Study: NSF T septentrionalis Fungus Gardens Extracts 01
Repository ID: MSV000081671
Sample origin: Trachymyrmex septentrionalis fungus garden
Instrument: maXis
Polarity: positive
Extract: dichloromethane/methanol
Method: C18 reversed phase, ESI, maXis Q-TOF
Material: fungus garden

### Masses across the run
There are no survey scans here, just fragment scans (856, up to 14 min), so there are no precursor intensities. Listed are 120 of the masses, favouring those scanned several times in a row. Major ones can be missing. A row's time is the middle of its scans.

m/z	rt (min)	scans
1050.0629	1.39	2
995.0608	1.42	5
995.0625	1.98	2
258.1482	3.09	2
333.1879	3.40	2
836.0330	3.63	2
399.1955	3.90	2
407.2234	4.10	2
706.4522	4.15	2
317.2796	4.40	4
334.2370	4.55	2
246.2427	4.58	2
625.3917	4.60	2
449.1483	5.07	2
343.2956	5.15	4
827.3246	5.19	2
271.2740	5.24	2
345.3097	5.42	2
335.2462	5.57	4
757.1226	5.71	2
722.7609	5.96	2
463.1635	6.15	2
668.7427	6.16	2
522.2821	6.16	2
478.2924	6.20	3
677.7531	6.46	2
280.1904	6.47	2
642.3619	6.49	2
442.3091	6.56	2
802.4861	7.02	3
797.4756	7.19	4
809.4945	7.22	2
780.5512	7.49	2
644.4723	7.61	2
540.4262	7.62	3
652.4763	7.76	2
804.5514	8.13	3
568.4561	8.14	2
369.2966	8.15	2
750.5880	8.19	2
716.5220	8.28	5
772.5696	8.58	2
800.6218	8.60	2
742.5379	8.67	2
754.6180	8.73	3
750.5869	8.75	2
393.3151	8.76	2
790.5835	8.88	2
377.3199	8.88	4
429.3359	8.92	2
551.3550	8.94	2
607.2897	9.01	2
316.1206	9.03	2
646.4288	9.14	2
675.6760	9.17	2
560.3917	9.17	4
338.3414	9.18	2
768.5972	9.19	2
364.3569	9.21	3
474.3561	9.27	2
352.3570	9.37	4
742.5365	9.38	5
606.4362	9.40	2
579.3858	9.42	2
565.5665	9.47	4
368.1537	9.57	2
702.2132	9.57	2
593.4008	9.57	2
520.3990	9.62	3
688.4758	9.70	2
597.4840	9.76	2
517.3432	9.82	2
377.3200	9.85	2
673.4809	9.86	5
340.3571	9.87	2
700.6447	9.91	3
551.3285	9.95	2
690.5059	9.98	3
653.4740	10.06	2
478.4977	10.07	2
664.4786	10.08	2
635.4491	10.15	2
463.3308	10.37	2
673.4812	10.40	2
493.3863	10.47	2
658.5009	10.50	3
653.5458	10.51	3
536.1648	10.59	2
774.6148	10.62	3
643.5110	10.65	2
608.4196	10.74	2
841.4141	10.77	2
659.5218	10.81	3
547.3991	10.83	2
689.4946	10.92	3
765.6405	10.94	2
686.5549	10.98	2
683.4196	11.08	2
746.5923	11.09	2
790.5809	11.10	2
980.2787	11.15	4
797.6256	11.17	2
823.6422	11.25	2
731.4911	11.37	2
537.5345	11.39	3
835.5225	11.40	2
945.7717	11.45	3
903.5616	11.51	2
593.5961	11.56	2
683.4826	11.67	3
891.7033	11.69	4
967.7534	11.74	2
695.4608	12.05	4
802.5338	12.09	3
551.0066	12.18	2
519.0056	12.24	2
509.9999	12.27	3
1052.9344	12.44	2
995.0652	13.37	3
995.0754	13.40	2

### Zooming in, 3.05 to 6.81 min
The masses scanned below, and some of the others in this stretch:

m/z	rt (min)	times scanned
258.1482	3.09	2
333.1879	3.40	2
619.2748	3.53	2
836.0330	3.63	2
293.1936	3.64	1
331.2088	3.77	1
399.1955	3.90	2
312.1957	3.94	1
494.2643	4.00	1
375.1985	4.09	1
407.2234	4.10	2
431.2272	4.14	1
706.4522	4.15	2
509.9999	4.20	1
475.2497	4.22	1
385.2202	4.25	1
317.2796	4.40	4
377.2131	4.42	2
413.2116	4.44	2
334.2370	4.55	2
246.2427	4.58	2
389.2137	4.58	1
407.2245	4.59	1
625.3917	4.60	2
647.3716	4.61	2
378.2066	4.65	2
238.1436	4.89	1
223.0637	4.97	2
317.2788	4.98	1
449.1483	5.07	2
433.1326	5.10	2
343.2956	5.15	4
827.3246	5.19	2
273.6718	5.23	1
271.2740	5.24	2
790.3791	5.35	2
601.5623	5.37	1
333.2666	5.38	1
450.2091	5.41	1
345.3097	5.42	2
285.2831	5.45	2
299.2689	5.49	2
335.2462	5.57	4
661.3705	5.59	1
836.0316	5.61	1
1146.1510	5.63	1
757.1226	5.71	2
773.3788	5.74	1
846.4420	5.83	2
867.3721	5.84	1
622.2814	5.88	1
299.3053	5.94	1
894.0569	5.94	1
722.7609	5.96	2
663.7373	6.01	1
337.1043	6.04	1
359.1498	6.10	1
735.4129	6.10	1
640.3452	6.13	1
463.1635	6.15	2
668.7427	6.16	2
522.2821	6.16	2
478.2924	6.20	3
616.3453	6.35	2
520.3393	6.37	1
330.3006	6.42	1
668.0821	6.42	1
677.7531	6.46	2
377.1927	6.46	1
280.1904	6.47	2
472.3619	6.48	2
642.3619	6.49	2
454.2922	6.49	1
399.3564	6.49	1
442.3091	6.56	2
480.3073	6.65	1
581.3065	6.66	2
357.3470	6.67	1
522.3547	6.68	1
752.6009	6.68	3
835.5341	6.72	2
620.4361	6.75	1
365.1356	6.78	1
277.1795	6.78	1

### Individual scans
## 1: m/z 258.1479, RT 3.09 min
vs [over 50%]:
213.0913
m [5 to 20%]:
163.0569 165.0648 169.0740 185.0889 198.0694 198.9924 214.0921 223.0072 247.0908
Losses from the precursor: C2H7N to 213.0913. Ranked ion formulas (unconfirmed): C16H20NO2+ 0.16.

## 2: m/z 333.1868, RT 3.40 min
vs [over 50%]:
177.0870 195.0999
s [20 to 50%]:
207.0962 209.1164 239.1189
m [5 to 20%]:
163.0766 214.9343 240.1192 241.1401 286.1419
Tentative composition C12H25N6O5+. (p = 0.59).
Structure candidates for C12H24N6O5 [M+H]+, most likely first: COCNc1nc(N(CO)COC)nc(N(COC)COC)n1 0.14; COCN(C)c1nc(N(CO)COC)nc(N(CO)COC)n1 0.08; CCN(CO)c1nc(N(CO)COC)nc(N(CO)COC)n1 0.05; COCN(COC)c1nc(NCO)nc(N(COC)COC)n1 0.04; none of these 0.69
Assigned peaks: 177.0870 C6H13N2O4+; 195.0999 C9H13N3O2+•; 209.1164 C10H15N3O2+•; 241.1401 C9H17N6O2+

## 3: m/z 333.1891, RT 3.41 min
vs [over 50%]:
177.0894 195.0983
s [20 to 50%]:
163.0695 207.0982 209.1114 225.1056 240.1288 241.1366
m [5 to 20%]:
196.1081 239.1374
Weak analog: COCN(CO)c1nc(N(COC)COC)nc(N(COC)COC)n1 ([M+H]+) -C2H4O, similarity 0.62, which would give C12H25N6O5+.

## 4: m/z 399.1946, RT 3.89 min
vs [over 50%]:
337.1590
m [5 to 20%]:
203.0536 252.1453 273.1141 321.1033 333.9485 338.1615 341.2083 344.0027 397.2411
Likely COCN(CO)c1nc(N(COC)COC)nc(N(COC)COC)n1 (C14H28N6O6, [M+Na]+). (p = 0.85). Likely class: Organonitrogen compounds. Another ion of the same compound would help confirm this.
Assigned peaks: 252.1453 C11H18N5O2+; 337.1590 C12H22N6NaO4+

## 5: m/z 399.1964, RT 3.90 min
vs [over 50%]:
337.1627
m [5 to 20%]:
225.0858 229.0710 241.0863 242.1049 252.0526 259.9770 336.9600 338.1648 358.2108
The ion is C14H28N6NaO6+. Another ion of the same compound would help confirm this.

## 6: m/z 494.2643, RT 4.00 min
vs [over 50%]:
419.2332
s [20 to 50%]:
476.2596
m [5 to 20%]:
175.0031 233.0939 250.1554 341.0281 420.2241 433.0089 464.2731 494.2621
Ion C28H36N3O5+, likely [M+H]+ of C28H35N3O5; structure open. (p = 0.82).
Structure candidates for C28H35N3O5 [M+H]+, most likely first: Paraherquamide, CN1C(=O)C23CC4C1(CN2CCC3(C)O)CC1(C(O)=Nc2c1ccc1c2OC=CC(C)(C)O1)C4(C)C 0.21; none of these 0.79
Assigned peaks: 233.0939 C15H11N3+•; 250.1554 C13H20N3O2+; 419.2332 C26H31N2O3+; 494.2621 precursor

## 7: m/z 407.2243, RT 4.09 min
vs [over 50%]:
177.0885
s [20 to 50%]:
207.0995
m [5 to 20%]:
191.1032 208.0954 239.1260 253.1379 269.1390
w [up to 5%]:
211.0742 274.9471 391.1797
Unknown.

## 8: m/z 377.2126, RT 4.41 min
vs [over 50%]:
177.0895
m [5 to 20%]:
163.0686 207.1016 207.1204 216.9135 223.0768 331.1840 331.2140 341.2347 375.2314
Likely COCN(CO)c1nc(N(COC)COC)nc(N(COC)COC)n1 (C14H28N6O6, [M+H]+). (p = 0.86). Likely class: Organonitrogen compounds. This scan alone may not settle the call.
Structure candidates for C14H28N6O6 [M+H]+, most likely first: COCN(CO)c1nc(N(COC)COC)nc(N(COC)COC)n1 0.86; none of these 0.14
Assigned peaks: 177.0895 C9H11N3O+•

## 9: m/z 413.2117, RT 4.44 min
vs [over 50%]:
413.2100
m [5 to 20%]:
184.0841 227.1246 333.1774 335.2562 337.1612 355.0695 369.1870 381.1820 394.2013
The ion is C15H30N6NaO6+. Another ion of the same compound would help confirm this.

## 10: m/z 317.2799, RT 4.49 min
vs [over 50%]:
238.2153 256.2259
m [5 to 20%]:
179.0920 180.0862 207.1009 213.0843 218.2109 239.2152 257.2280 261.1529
Tentative composition C17H37N2O3+. (p = 0.54).
Assigned peaks: 218.2109 C12H28NO2+; 238.2153 C15H28NO+; 256.2259 C15H30NO2+

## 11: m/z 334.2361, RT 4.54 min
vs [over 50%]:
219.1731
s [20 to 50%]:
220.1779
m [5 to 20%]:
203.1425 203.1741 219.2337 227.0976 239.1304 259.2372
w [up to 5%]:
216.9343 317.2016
Tentative composition C20H32NO3+. This scan alone may not settle the call. (p = 0.80).
Assigned peaks: 203.1425 C14H19O+; 219.1731 C15H23O+

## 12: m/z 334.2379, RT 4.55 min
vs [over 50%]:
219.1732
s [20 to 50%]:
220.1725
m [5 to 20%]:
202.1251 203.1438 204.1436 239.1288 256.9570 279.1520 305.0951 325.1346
Tentative composition C20H32NO3+. This scan alone may not settle the call. (p = 0.79).
Assigned peaks: 203.1438 C14H19O+; 219.1732 C15H23O+

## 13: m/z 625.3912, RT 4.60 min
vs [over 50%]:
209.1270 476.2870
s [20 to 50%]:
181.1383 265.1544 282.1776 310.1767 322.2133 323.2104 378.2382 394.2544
No annotation.

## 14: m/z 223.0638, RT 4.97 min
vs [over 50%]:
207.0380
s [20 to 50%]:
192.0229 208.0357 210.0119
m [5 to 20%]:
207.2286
Reads as siloxane background ion. This scan alone may not settle the call. (p = 0.93)

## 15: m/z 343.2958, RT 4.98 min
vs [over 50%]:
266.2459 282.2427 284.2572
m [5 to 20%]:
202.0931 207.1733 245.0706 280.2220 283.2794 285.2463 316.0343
Tentative composition C19H39N2O3+.

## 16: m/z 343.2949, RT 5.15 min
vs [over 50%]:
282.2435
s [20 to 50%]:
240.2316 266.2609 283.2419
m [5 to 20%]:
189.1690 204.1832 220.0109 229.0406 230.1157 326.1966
The ion is C19H39N2O3+. (p = 0.91).
Assigned peaks: 240.2316 C15H30NO+; 282.2435 C17H32NO2+

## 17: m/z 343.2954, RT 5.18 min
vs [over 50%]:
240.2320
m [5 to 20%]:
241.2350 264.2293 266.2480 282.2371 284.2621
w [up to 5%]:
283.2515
Tentative composition C19H39N2O3+. This scan alone may not settle the call. (p = 0.88).
Assigned peaks: 240.2320 C15H30NO+; 266.2480 C17H32NO+

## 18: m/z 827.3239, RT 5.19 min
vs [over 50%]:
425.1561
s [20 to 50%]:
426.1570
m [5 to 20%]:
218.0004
Tentative composition C44H52NaO14+. (p = 0.73).
Assigned peaks: 425.1561 C22H26NaO7+

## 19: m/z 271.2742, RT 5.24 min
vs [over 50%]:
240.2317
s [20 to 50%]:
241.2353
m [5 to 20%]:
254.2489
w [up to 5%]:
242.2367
Tentatively N-[3-(methylamino)propyl]dodecanamide, CCCCCCCCCCCC(=O)NCCCNC or a related isomer (C16H34N2O, [M+H]+). This scan alone may not settle the call. (p = 0.61).
Assigned peaks: 240.2317 C15H30NO+

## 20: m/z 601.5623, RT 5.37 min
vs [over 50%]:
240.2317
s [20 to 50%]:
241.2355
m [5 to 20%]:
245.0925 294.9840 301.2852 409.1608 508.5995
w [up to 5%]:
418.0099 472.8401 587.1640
Tentative composition C34H73N4O4+. This scan alone may not settle the call. (p = 0.85).
Assigned peaks: 240.2317 C15H30NO+; 301.2852 C17H37N2O2+

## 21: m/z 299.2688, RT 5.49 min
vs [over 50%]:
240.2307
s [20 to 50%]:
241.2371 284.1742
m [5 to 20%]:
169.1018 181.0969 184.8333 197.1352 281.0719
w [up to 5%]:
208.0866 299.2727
Tentative composition C17H35N2O2+. Another ion of the same compound would help confirm this.

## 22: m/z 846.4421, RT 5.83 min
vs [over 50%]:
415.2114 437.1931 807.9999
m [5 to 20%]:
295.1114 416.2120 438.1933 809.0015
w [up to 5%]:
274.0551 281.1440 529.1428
Tentative composition C48H64NO12+. Another ion of the same compound would help confirm this.

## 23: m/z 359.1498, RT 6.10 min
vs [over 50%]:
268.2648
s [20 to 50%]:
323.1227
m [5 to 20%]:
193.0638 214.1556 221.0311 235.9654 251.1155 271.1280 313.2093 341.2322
Tentative composition C20H23O6+. Another ion of the same compound would help confirm this. Much of the strong signal is not assigned to this ion.

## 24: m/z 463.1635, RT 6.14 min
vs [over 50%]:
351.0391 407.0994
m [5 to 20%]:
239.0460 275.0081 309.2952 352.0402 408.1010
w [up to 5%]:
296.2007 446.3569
Losses from the precursor: C4H8 to 407.0994.

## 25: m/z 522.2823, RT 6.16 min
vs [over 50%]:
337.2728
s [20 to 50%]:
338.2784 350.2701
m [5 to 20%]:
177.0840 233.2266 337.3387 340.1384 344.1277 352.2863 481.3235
Probably LPS 18:2, C24H44NO9P, as [M+H]+. (p = 0.74).
Assigned peaks: 233.2266 C17H29+; 337.2728 C21H37O3+; 350.2701 C21H36NO3+

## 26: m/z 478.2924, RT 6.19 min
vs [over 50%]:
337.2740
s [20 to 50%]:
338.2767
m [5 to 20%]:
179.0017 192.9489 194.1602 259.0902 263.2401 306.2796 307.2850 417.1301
LPE 18:2, C23H44NO7P, [M+H]+; lysophosphatidylethanolamine by its class-specific fragments.
Assigned peaks: 306.2796 C20H36NO+; 337.2740 C21H37O3+

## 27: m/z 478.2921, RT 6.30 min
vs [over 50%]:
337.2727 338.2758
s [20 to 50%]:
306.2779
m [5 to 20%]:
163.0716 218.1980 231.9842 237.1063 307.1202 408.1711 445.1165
Fragments are those of a lysophosphatidylethanolamine. Mass fits LPE 18:2, C23H44NO7P, as [M+H]+. The chain is known only by its carbons and double bonds.
Assigned peaks: 306.2779 C20H36NO+; 337.2727 C21H37O3+

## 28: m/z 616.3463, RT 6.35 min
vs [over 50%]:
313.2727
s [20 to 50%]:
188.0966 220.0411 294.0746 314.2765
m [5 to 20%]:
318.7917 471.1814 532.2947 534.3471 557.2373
Tentative composition C27H55NO12P+.

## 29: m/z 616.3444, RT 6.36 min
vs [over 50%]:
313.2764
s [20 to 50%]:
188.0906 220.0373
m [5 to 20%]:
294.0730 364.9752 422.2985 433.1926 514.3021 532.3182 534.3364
Tentative composition C27H55NO12P+. (p = 0.54).
Structure candidates for C27H54NO12P [M+H]+, most likely first: CCCCCCCCCCCCCCCC(=O)OC(CO)COP(=O)(O)OCCNCC1(O)OCC(O)C(O)C1O 0.09; CCCCCCCCCCCCCCCC(=O)OCC(O)COP(=O)(O)OCCNCC1(O)OCC(O)C(O)C1O 0.06; none of these 0.85
Assigned peaks: 188.0906 C8H14NO4+; 220.0373 C7H11NO5P+; 294.0730 C10H17NO7P+; 313.2764 C22H35N+•; 514.3021 C26H44NO9+

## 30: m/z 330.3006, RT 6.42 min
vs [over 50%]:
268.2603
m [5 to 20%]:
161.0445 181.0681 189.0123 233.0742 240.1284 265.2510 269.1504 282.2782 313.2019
Tentative composition C19H40NO3+. Much of the strong signal is not assigned to this ion.

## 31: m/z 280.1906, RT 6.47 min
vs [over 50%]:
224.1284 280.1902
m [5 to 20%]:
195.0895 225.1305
Ion C16H26NO3+, likely [M+H]+ of C16H25NO3; structure open. (p = 0.96).
Assigned peaks: 195.0895 C10H13NO3+•; 224.1284 C12H18NO3+; 280.1902 precursor

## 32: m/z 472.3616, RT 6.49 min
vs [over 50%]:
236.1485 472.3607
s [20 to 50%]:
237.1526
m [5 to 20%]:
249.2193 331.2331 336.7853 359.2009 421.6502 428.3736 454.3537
Tentative composition C26H50NO6+. (p = 0.80).
Assigned peaks: 236.1485 C10H22NO5+; 428.3736 C25H50NO4+; 454.3537 C26H48NO5+; 472.3607 precursor

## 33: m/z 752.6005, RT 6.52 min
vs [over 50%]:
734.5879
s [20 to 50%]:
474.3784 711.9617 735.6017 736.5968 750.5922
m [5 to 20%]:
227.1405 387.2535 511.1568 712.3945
Tentative composition C44H82NO8+. This scan alone may not settle the call.

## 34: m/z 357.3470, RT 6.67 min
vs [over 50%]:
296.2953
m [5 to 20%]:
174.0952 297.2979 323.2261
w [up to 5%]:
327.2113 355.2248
Tentatively 3-(hexadecanoylamino)-N,N-dimethylpropan-1-amine oxide, CCCCCCCCCCCCCCCC(=O)NCCC[N+](C)(C)[O-] or a related isomer (C21H44N2O2, [M+H]+). This scan alone may not settle the call. (p = 0.56).
Assigned peaks: 296.2953 C19H38NO+

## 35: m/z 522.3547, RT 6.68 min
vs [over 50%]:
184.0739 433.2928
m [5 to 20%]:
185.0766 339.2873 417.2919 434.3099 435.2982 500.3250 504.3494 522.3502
The ion is C26H53NO7P+. (p = 0.98).
Assigned peaks: 184.0739 C5H15NO4P+; 522.3502 precursor

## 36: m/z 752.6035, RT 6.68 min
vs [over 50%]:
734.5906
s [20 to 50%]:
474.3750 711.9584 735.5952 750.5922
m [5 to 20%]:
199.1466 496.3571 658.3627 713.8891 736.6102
Tentative composition C44H82NO8+.

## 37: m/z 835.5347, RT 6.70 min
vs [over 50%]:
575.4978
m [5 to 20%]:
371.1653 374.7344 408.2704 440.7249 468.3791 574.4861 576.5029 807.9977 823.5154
Tentative composition C43H80O13P+. This scan alone may not settle the call.

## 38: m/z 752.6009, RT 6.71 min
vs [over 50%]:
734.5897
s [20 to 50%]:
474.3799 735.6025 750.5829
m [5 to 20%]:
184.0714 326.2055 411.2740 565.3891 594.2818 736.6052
Tentative composition C44H82NO8+. (p = 0.57).
Assigned peaks: 411.2740 C23H39O6+; 474.3799 C26H52NO6+; 734.5897 C44H80NO7+; 735.6025 C44H81NO7+•

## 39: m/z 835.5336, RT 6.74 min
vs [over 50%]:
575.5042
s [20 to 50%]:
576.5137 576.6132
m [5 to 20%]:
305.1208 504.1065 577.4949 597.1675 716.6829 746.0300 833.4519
Tentatively the lipid PI 34:2 (C43H79O13P, [M+H]+). Much of the strong signal is not assigned to this ion.

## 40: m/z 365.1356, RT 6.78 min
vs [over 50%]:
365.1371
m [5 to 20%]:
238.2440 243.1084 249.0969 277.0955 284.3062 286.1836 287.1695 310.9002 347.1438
No confident match or formula.

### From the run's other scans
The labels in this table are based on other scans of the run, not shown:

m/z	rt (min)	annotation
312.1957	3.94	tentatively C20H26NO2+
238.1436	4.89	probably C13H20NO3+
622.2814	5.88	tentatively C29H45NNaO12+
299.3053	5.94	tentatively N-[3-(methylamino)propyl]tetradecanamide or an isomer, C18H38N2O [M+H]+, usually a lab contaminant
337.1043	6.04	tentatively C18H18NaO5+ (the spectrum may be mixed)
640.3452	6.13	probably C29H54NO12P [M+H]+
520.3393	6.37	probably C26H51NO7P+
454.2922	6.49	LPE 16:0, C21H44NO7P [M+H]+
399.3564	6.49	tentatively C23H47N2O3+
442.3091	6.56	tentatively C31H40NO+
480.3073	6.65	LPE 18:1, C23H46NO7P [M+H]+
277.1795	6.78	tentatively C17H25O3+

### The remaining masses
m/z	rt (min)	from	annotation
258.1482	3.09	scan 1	unlabelled
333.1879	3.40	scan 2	tentatively C12H25N6O5+
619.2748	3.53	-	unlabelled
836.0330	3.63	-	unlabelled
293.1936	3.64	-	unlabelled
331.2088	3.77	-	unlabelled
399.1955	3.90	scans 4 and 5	likely COCN(CO)c1nc(N(COC)COC)nc(N(COC)COC)n1, C14H28N6O6 [M+Na]+, usually a lab contaminant
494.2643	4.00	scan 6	probably C28H35N3O5 [M+H]+
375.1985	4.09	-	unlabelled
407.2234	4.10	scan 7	unlabelled
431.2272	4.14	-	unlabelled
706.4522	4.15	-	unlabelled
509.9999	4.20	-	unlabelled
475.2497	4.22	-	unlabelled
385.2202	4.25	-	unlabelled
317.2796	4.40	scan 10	tentatively C17H37N2O3+
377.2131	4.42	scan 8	likely COCN(CO)c1nc(N(COC)COC)nc(N(COC)COC)n1, C14H28N6O6 [M+H]+, usually a lab contaminant
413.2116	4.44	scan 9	probably C15H30N6NaO6+
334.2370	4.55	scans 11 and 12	tentatively C20H32NO3+
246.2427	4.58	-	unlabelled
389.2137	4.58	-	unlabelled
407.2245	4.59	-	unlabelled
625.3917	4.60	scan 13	unlabelled
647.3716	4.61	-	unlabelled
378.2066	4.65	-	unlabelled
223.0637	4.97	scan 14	probably a siloxane background ion
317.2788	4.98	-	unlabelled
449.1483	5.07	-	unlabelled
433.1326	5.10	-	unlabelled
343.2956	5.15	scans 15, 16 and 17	tentatively C19H39N2O3+
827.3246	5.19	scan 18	tentatively C44H52NaO14+
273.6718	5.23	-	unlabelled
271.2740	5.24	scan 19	tentatively N-[3-(methylamino)propyl]dodecanamide or an isomer, C16H34N2O [M+H]+, usually a lab contaminant
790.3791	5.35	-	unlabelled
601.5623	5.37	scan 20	tentatively C34H73N4O4+
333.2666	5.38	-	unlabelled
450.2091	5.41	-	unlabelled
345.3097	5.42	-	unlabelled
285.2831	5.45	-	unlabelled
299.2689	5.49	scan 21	tentatively C17H35N2O2+
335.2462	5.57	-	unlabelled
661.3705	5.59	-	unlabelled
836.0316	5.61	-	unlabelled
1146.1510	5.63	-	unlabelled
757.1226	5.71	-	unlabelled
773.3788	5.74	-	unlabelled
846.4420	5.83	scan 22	tentatively C48H64NO12+
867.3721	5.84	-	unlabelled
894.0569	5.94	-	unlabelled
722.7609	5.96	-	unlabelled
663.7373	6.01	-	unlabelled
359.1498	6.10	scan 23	tentatively C20H23O6+ (the spectrum may be mixed)
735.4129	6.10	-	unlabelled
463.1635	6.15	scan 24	unlabelled
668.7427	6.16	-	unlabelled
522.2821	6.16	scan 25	likely LPS 18:2, C24H44NO9P [M+H]+
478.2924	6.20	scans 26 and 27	LPE 18:2, C23H44NO7P [M+H]+
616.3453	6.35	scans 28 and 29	tentatively C27H55NO12P+
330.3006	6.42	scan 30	tentatively C19H40NO3+ (the spectrum may be mixed)
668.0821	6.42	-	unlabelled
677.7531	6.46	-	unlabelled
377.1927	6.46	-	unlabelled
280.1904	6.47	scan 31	probably C16H25NO3 [M+H]+
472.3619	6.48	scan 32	tentatively C26H50NO6+
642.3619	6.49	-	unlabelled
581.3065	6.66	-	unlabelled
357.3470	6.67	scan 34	tentatively 3-(hexadecanoylamino)-N,N-dimethylpropan-1-amine oxide or an isomer, C21H44N2O2 [M+H]+, usually a lab contaminant
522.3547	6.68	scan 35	C26H53NO7P+
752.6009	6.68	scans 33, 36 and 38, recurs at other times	tentatively C44H82NO8+ (perhaps background, or a peak's tail)
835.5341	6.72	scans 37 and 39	tentatively PI 34:2, C43H79O13P [M+H]+ (the spectrum may be mixed)
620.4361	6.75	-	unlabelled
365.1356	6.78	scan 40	unlabelled